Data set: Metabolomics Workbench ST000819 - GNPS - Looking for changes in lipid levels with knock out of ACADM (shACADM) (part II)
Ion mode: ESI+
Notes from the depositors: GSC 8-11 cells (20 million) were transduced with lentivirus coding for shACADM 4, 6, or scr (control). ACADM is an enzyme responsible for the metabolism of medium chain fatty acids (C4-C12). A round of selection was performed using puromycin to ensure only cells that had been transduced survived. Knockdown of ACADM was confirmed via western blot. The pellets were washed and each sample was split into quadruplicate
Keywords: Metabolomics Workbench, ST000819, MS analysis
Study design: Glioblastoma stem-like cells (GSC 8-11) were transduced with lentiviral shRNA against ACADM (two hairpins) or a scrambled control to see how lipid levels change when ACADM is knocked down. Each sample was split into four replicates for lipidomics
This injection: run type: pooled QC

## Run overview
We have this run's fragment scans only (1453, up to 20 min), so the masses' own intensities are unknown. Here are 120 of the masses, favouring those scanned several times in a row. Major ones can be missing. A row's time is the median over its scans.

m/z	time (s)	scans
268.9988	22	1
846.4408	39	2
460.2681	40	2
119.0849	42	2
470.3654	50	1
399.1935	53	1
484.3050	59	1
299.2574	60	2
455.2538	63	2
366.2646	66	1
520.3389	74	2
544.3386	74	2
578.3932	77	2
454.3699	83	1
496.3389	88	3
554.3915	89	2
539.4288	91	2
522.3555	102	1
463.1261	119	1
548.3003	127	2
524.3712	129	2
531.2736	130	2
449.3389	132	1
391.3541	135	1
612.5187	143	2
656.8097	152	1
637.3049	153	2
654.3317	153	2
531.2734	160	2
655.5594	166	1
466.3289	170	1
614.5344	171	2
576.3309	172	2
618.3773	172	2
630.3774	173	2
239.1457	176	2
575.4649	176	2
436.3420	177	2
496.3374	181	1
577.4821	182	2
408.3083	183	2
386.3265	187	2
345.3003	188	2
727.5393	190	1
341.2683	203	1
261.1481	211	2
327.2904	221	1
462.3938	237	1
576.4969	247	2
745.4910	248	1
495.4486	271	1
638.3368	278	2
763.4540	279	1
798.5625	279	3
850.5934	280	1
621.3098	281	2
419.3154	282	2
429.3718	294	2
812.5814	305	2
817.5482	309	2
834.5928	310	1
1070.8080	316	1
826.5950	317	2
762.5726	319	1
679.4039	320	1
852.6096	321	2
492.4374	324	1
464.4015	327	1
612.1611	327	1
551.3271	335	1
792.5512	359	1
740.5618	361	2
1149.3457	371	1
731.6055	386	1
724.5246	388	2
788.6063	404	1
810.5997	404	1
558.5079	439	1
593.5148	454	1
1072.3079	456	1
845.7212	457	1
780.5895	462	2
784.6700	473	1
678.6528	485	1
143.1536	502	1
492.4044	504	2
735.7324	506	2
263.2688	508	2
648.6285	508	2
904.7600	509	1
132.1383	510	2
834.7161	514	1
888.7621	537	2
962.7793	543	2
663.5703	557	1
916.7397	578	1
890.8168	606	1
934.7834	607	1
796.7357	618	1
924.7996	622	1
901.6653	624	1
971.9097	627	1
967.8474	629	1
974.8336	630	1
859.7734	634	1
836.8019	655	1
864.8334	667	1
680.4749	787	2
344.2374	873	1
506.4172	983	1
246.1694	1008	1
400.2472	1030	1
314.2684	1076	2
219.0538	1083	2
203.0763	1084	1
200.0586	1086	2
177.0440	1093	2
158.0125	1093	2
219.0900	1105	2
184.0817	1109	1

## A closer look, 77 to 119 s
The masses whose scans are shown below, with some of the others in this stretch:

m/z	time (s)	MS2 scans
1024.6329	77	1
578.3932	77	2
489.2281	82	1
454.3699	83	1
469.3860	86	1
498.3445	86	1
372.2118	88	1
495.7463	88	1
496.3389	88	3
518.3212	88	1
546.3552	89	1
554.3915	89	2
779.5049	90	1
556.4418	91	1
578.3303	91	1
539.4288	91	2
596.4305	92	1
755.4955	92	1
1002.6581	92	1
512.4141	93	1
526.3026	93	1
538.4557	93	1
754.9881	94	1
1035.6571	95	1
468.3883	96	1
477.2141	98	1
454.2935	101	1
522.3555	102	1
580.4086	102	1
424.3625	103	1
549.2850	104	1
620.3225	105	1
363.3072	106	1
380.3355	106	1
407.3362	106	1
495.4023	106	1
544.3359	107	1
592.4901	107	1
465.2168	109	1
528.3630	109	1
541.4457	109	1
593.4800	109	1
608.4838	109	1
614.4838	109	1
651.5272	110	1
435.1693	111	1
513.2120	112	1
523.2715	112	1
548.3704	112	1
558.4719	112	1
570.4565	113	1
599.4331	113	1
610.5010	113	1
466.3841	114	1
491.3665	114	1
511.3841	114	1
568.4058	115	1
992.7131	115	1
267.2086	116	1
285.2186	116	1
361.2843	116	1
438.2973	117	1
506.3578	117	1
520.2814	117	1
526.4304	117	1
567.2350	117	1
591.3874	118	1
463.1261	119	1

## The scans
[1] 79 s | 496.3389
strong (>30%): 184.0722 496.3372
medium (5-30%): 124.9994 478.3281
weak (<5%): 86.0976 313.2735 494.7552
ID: Composition C24H51NO7P+; not identified further. Likely class: Glycerophospholipids.
Peak assignments: m/z 124.9994 C2H6O4P+; m/z 478.3281 C24H49NO6P+ (loss of H2O); m/z 496.3372 C24H51NO7P+ precursor

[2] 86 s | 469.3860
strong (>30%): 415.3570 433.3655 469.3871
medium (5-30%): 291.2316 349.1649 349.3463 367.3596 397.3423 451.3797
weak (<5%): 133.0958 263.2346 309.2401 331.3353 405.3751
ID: Likely formula C28H52O5 ([M+H]+, ion C28H53O5+).
Peak assignments: m/z 349.3463 C24H45O+; m/z 405.3751 C27H49O2+ (loss of CH2O2 + H2O); m/z 415.3570 C28H47O2+ (loss of 3 H2O); m/z 433.3655 C28H49O3+ (loss of 2 H2O); m/z 451.3797 C28H51O4+ (loss of H2O); m/z 469.3871 C28H53O5+ precursor

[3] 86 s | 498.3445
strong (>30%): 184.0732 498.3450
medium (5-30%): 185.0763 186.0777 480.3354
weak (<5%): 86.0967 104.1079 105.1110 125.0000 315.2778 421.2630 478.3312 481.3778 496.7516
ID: Ion formula probably C24H51NO7P+. The selected precursor is its M+2 isotope peak.

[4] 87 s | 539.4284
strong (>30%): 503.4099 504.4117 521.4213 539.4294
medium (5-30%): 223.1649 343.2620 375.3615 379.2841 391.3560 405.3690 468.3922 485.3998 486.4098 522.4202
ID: Likely formula C32H58O6 ([M+H]+, ion C32H59O6+).
Peak assignments: m/z 375.3615 C26H47O+; m/z 379.2841 C23H39O4+; m/z 391.3560 C26H47O2+; m/z 485.3998 C32H53O3+ (loss of 3 H2O); m/z 503.4099 C32H55O4+ (loss of 2 H2O); m/z 521.4213 C32H57O5+ (loss of H2O); m/z 539.4294 C32H59O6+ precursor
Chance of each structure for C32H58O6 [M+H]+: 13,20-dioxodotriacontanedioic acid, O=C(O)CCCCCCCCCCCC(=O)CCCCCCC(=O)CCCCCCCCCCCC(=O)O (0.11); other (0.89)

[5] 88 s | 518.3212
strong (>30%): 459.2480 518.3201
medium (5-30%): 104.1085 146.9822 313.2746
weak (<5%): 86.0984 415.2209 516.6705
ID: C24H50NO7P, seen as [M+Na]+: LPC 16:0. The spectrum gives chain length, not branching or attachment site. Compound class: lysophosphatidylcholine.
Peak assignments: m/z 146.9822 C2H5NaO4P+; m/z 313.2746 C19H37O3+; m/z 415.2209 C19H37NaO6P+; m/z 459.2480 C21H41NaO7P+ (loss of C3H9N); m/z 518.3201 C24H50NNaO7P+ precursor

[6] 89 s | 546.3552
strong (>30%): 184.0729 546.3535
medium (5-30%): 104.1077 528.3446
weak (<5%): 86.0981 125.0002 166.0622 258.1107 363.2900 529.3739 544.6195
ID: LPC 20:3, C28H52NO7P, [M+H]+; lysophosphatidylcholine by its class-specific fragments.
Peak assignments: m/z 104.1077 C5H14NO+; m/z 125.0002 C2H6O4P+; m/z 184.0729 C5H15NO4P+; m/z 528.3446 C28H51NO6P+ (loss of H2O); m/z 546.3535 C28H53NO7P+ precursor

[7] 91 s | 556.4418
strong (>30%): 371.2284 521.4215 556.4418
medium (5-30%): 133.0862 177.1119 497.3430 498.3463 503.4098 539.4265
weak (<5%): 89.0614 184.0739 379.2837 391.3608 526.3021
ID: [M+NH4]+ of C28H58O9; a weak lead is Octaethylene glycol monododecyl ether, CCCCCCCCCCCCOCCOCCOCCOCCOCCOCCOCCOCCO or something close to it.

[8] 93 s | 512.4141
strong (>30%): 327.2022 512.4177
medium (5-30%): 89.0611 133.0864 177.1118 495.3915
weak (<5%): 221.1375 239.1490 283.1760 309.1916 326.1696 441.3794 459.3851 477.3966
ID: Likely formula C26H54O8 ([M+NH4]+, ion C26H58NO8+). Likely class: Organooxygen compounds.
Peak assignments: m/z 133.0864 C6H13O3+; m/z 177.1118 C8H17O4+; m/z 283.1760 C12H27O7+; m/z 327.2022 C14H31O8+; m/z 495.3915 C26H55O8+ (loss of NH3); m/z 512.4177 C26H58NO8+ precursor
Chance of each structure for C26H54O8 [M+NH4]+: Dodecylheptaglycol, CCCCCCCCCCCCOCCOCCOCCOCCOCCOCCOCCO (0.18); CCCCCCCCCCC(C)OCCOCCOCCOCCOCCOCCOCCO (in silico) (0.07); CCCCCCCC(CCCC)OCCOCCOCCOCCOCCOCCOCCO (0.06); other (0.69)

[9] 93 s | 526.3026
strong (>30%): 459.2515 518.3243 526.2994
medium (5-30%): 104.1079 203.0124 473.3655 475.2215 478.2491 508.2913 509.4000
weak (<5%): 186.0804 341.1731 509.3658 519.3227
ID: Neutral losses: H2O to 508.2913. By mass alone: 104.1079 C5H14NO+. Commonly read as 104.1079 (choline), though other structures fit. No confident formula. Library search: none.

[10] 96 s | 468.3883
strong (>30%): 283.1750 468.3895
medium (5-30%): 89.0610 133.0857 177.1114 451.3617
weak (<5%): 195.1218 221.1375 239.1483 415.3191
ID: Likely formula C24H50O7 ([M+NH4]+, ion C24H54NO7+). Likely class: Organooxygen compounds.
Peak assignments: m/z 283.1750 C12H27O7+; m/z 451.3617 C24H51O7+ (loss of NH3); m/z 468.3895 C24H54NO7+ precursor
Chance of each structure for C24H50O7 [M+NH4]+: Hexaethylene glycol monododecyl ether, CCCCCCCCCCCCOCCOCCOCCOCCOCCOCCO (0.45); CCCCCCCCCCC(C)OCCOCCOCCOCCOCCOCCO (in silico) (0.04); CCCCCCCC(CCCC)OCCOCCOCCOCCOCCOCCO (0.03); other (0.48)

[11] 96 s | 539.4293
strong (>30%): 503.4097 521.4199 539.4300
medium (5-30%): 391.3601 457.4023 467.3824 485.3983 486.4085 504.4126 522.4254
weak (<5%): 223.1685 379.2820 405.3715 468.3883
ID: Likely formula C32H58O6 ([M+H]+, ion C32H59O6+).
Peak assignments: m/z 223.1685 C14H23O2+; m/z 457.4023 C31H53O2+; m/z 485.3983 C32H53O3+ (loss of 3 H2O); m/z 503.4097 C32H55O4+ (loss of 2 H2O); m/z 521.4199 C32H57O5+ (loss of H2O); m/z 539.4300 C32H59O6+ precursor
Chance of each structure for C32H58O6 [M+H]+: 13,20-dioxodotriacontanedioic acid, O=C(O)CCCCCCCCCCCC(=O)CCCCCCC(=O)CCCCCCCCCCCC(=O)O (0.11); other (0.89)

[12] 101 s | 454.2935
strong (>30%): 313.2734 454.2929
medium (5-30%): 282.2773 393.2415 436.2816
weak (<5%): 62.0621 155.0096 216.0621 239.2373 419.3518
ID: Lipid: LPE 16:0 (C21H44NO7P, [M+H]+).
Peak assignments: m/z 313.2734 C19H37O3+; m/z 393.2415 C19H38O6P+ (loss of C2H7NO); m/z 436.2816 C21H43NO6P+ (loss of H2O); m/z 454.2929 C21H45NO7P+ precursor

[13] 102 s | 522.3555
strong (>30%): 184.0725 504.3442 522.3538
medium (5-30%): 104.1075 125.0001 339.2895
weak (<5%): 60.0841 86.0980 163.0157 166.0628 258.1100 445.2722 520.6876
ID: Level 3: LPC 18:1 | C26H52NO7P | [M+H]+.
Peak assignments: m/z 104.1075 C5H14NO+; m/z 125.0001 C2H6O4P+; m/z 166.0628 C5H13NO3P+; m/z 184.0725 C5H15NO4P+; m/z 258.1100 C8H21NO6P+; m/z 339.2895 C21H39O3+; m/z 445.2722 C23H42O6P+; m/z 504.3442 C26H51NO6P+ (loss of H2O); m/z 522.3538 C26H53NO7P+ precursor

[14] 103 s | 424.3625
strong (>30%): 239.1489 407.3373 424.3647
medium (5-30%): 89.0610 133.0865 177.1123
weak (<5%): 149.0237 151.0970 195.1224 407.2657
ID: [M+NH4]+ of C22H46O6; probably Laureth-5, CCCCCCCCCCCCOCCOCCOCCOCCOCCO or a near isomer. Likely class: Organooxygen compounds.
Peak assignments: m/z 239.1489 C10H23O6+; m/z 407.3373 C22H47O6+ (loss of NH3); m/z 424.3647 C22H50NO6+ precursor

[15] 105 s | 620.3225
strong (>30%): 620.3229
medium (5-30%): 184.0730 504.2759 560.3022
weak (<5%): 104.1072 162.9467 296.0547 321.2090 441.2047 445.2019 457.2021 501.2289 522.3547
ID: Neutral losses: C2H4O2 to 560.3022. By mass alone: 104.1072 C5H14NO+. Commonly read as 104.1072 (choline), though other structures fit. Candidate ion formulas, none certain: C36H46NO8+ 0.32. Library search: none.

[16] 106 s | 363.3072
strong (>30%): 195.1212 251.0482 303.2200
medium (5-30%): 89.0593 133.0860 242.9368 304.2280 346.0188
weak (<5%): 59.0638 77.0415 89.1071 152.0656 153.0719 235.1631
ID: By mass alone: 133.0860 C6H13O3+, 89.0593 C4H9O2+. Commonly read as 133.0860 (polyethylene glycol unit), 89.0593 (polyethylene glycol unit), though other structures fit. No confident formula. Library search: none.

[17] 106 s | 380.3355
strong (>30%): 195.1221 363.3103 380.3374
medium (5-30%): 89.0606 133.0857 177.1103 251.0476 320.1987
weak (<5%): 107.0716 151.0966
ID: [M+NH4]+ of C20H42O5; probably 3,6,9,12-Tetraoxatetracosan-1-ol, CCCCCCCCCCCCOCCOCCOCCOCCO or a near isomer. Likely class: Organooxygen compounds.
Peak assignments: m/z 151.0966 C6H15O4+; m/z 195.1221 C8H19O5+; m/z 363.3103 C20H43O5+ (loss of NH3); m/z 380.3374 C20H46NO5+ precursor

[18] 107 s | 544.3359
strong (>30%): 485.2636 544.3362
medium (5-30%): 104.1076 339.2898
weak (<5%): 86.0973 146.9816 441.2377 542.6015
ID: Appears at about the same time as scan 13, and together they fit one molecule, C26H52NO7P, as [M+H]+ there and [M+Na]+ here. So this ion is probably C26H52NNaO7P+.
Peak assignments: m/z 104.1076 C5H14NO+; m/z 146.9816 C2H5NaO4P+; m/z 339.2898 C21H39O3+; m/z 485.2636 C23H43NaO7P+ (loss of C3H9N); m/z 544.3362 C26H52NNaO7P+ precursor

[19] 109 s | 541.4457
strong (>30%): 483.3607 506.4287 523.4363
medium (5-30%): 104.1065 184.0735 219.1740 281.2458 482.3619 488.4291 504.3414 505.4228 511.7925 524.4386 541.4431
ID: Ion formula probably C32H61O6+. Another ion of the same compound would help confirm this.

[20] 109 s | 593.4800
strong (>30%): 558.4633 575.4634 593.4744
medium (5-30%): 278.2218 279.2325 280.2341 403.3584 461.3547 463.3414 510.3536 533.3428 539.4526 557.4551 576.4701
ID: Ion formula probably C36H65O6+. The call may need more than this one scan.

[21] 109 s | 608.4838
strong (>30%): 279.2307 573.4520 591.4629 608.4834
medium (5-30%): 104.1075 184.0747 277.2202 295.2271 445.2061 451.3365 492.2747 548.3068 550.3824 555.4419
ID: Likely formula C36H62O6 ([M+NH4]+, ion C36H66NO6+).
Peak assignments: m/z 184.0747 C12H10NO+; m/z 279.2307 C18H31O2+; m/z 295.2271 C18H31O3+; m/z 555.4419 C36H59O4+ (loss of 2 H2O + NH3); m/z 573.4520 C36H61O5+ (loss of H2O + NH3); m/z 591.4629 C36H63O6+ (loss of NH3); m/z 608.4834 C36H66NO6+ precursor

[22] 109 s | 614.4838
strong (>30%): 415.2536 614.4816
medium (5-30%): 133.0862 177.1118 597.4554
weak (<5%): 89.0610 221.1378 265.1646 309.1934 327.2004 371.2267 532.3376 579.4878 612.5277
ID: Likely formula C31H64O10 ([M+NH4]+, ion C31H68NO10+).
Peak assignments: m/z 133.0862 C6H13O3+; m/z 177.1118 C8H17O4+; m/z 221.1378 C10H21O5+; m/z 371.2267 C16H35O9+; m/z 415.2536 C18H39O10+; m/z 597.4554 C31H65O10+ (loss of NH3); m/z 614.4816 C31H68NO10+ precursor
Chance of each structure for C31H64O10 [M+NH4]+: CCCCCCCCCCCCCOCCOCCOCCOCCOCCOCCOCCOCCOCCO (0.05); CCCCCCCC(CCCCC)OCCOCCOCCOCCOCCOCCOCCOCCOCCO (0.05); CCCCCCCCCCCC(C)OCCOCCOCCOCCOCCOCCOCCOCCOCCO (in silico) (0.03); other (0.87)

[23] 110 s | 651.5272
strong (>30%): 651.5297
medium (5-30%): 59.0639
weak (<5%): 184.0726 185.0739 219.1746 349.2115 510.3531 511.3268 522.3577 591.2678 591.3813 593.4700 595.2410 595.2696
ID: Ion formula probably C38H71N2O6+. Another ion of the same compound would help confirm this.

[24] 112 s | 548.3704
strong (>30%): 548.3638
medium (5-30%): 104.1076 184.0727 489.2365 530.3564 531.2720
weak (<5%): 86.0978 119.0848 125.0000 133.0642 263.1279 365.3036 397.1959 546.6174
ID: Fragments are those of a lysophosphatidylcholine. Mass fits LPC 20:2, C28H54NO7P, as [M+H]+. The chain is known only by its carbons and double bonds.
Peak assignments: m/z 104.1076 C5H14NO+; m/z 119.0848 C9H11+; m/z 184.0727 C5H15NO4P+; m/z 263.1279 C15H19O4+

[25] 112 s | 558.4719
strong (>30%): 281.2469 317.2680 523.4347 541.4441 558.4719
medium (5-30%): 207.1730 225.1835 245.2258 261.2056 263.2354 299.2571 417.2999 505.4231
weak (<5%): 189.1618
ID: Ion formula probably C32H64NO6+.
Peak assignments: m/z 245.2258 C18H29+; m/z 261.2056 C14H29O4+; m/z 281.2469 C18H33O2+; m/z 299.2571 C18H35O3+; m/z 317.2680 C18H37O4+; m/z 505.4231 C32H57O4+ (loss of 2 H2O + NH3); m/z 523.4347 C32H59O5+ (loss of H2O + NH3); m/z 541.4441 C32H61O6+ (loss of NH3); m/z 558.4719 C32H64NO6+ precursor

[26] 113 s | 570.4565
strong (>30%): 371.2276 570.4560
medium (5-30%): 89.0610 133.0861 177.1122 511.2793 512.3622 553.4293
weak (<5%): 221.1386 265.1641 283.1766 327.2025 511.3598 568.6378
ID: Likely formula C29H60O9 ([M+NH4]+, ion C29H64NO9+). Likely class: Organooxygen compounds.
Peak assignments: m/z 133.0861 C6H13O3+; m/z 177.1122 C8H17O4+; m/z 221.1386 C10H21O5+; m/z 283.1766 C12H27O7+; m/z 327.2025 C14H31O8+; m/z 371.2276 C16H35O9+; m/z 553.4293 C29H61O9+ (loss of NH3); m/z 570.4560 C29H64NO9+ precursor
Chance of each structure for C29H60O9 [M+NH4]+: CCCCCCCCCCCC(C)OCCOCCOCCOCCOCCOCCOCCOCCO (0.23); CCCCCCCCCCCCCOCCOCCOCCOCCOCCOCCOCCOCCO (0.06); CCCCCCC(CCCCCC)OCCOCCOCCOCCOCCOCCOCCOCCO (in silico) (0.03); other (0.68)

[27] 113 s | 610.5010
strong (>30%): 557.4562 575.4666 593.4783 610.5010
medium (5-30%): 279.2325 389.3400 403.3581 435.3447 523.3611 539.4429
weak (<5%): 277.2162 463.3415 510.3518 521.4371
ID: Likely formula C36H64O6 ([M+NH4]+, ion C36H68NO6+).
Peak assignments: m/z 279.2325 C18H31O2+; m/z 389.3400 C26H45O2+; m/z 403.3581 C27H47O2+; m/z 435.3447 C27H47O4+; m/z 521.4371 C36H57O2+; m/z 557.4562 C36H61O4+ (loss of 2 H2O + NH3); m/z 575.4666 C36H63O5+ (loss of H2O + NH3); m/z 593.4783 C36H65O6+ (loss of NH3); m/z 610.5010 C36H68NO6+ precursor

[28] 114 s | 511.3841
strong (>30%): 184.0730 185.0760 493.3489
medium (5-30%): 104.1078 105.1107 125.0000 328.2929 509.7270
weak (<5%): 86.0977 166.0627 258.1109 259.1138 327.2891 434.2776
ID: Likely formula C25H52NO6P ([M+NH4]+, ion C25H56N2O6P+). Likely class: Glycerophospholipids.
Peak assignments: m/z 104.1078 C5H14NO+; m/z 125.0000 C2H6O4P+; m/z 184.0730 C5H15NO4P+

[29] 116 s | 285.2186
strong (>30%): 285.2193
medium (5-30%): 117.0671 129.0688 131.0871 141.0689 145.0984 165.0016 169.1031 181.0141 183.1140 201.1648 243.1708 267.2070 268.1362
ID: Neutral losses: C3H6 to 243.1708. No confident formula. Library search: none.

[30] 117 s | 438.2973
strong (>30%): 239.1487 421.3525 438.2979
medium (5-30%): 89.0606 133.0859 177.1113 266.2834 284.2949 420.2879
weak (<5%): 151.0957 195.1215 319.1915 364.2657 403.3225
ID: Ion formula probably C21H45NO6P+.

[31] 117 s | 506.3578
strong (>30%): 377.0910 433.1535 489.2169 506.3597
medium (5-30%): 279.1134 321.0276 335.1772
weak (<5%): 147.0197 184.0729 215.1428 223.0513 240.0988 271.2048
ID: Ion formula probably C26H53NO6P+. Much of the strong signal is not assigned to this ion.

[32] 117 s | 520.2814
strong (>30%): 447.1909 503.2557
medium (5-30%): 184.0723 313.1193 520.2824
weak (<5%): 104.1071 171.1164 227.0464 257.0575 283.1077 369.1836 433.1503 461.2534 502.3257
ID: Neutral losses: NH3 to 503.2557. Candidate ion formulas, none certain: C30H38N3O5+ 0.47. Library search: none.

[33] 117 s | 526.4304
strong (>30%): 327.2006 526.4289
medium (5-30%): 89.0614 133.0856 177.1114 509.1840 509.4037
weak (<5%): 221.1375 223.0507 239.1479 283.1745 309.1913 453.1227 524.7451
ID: Likely formula C27H56O8 ([M+NH4]+, ion C27H60NO8+). Likely class: Organooxygen compounds.
Peak assignments: m/z 239.1479 C10H23O6+; m/z 283.1745 C12H27O7+; m/z 327.2006 C14H31O8+; m/z 509.4037 C27H57O8+ (loss of NH3); m/z 526.4289 C27H60NO8+ precursor

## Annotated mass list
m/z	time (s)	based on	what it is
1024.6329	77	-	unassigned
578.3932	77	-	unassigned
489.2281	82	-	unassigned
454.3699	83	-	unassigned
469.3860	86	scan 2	probably C28H52O5 [M+H]+
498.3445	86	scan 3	perhaps an isotope peak of C24H51NO7P+
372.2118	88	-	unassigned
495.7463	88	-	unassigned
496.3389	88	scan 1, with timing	probably [M+H]+ of the molecule that gives 518.3212 (putatively LPC 16:0)
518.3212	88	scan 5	putatively LPC 16:0, C24H50NO7P [M+Na]+
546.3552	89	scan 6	LPC 20:3, C28H52NO7P [M+H]+
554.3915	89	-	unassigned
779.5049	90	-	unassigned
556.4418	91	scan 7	tentatively Octaethylene glycol monododecyl ether or an isomer, C28H58O9 [M+NH4]+, usually a lab contaminant
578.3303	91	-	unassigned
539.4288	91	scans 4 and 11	probably C32H58O6 [M+H]+
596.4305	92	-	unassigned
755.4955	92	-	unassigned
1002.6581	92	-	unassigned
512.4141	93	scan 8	probably C26H54O8 [M+NH4]+, in a PEG-type series, so probably a contaminant
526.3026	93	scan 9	unassigned
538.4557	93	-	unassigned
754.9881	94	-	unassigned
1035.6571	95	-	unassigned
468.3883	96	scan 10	probably C24H50O7 [M+NH4]+, in a PEG-type series, so probably a contaminant
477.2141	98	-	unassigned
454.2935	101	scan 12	LPE 16:0, C21H44NO7P [M+H]+
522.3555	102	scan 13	LPC 18:1, C26H52NO7P [M+H]+
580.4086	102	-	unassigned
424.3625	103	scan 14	likely Laureth-5 or an isomer, C22H46O6 [M+NH4]+, usually a lab contaminant
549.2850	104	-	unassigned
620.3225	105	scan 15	unassigned
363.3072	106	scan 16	unassigned
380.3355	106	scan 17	likely 3,6,9,12-Tetraoxatetracosan-1-ol or an isomer, C20H42O5 [M+NH4]+, usually a lab contaminant
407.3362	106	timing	probably [M+H]+ of the molecule that gives 424.3625 (likely Laureth-5 or an isomer), usually a lab contaminant
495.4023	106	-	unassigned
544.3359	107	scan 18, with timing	probably [M+Na]+ of the molecule that gives 522.3555 (LPC 18:1)
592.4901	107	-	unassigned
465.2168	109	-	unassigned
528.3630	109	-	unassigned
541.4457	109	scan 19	tentatively C32H61O6+
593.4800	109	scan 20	tentatively C36H65O6+
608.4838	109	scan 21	probably C36H62O6 [M+NH4]+
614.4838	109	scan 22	probably C31H64O10 [M+NH4]+, in a PEG-type series, so probably a contaminant
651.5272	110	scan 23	tentatively C38H71N2O6+
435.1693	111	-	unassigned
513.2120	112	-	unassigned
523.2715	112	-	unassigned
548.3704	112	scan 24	LPC 20:2, C28H54NO7P [M+H]+
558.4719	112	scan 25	tentatively C32H64NO6+
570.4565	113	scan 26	probably C29H60O9 [M+NH4]+, in a PEG-type series, so probably a contaminant
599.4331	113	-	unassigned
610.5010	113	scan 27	probably C36H64O6 [M+NH4]+
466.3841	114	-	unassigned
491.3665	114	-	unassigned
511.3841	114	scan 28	probably C25H52NO6P [M+NH4]+
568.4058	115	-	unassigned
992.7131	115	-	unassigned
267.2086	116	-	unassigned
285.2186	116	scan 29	unassigned
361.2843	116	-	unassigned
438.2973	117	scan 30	tentatively C21H45NO6P+
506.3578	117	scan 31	tentatively C26H53NO6P+ (the spectrum may be mixed)
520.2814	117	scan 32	unassigned
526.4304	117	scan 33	probably C27H56O8 [M+NH4]+, in a PEG-type series, so probably a contaminant
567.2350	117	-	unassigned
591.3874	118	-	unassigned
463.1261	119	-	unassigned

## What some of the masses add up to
- At 88 s, 2 masses probably come from one molecule, putatively LPC 16:0 (C24H50NO7P): 518.3212 [M+Na]+ and 496.3389 [M+H]+.
- At 102 s, 2 masses probably come from one molecule, LPC 18:1 (C26H52NO7P): 522.3555 [M+H]+ and 544.3359 [M+Na]+.
- At 103 s, 2 masses probably come from one molecule, likely Laureth-5 or an isomer (C22H46O6), usually a lab contaminant: 424.3625 [M+NH4]+ and 407.3362 [M+H]+.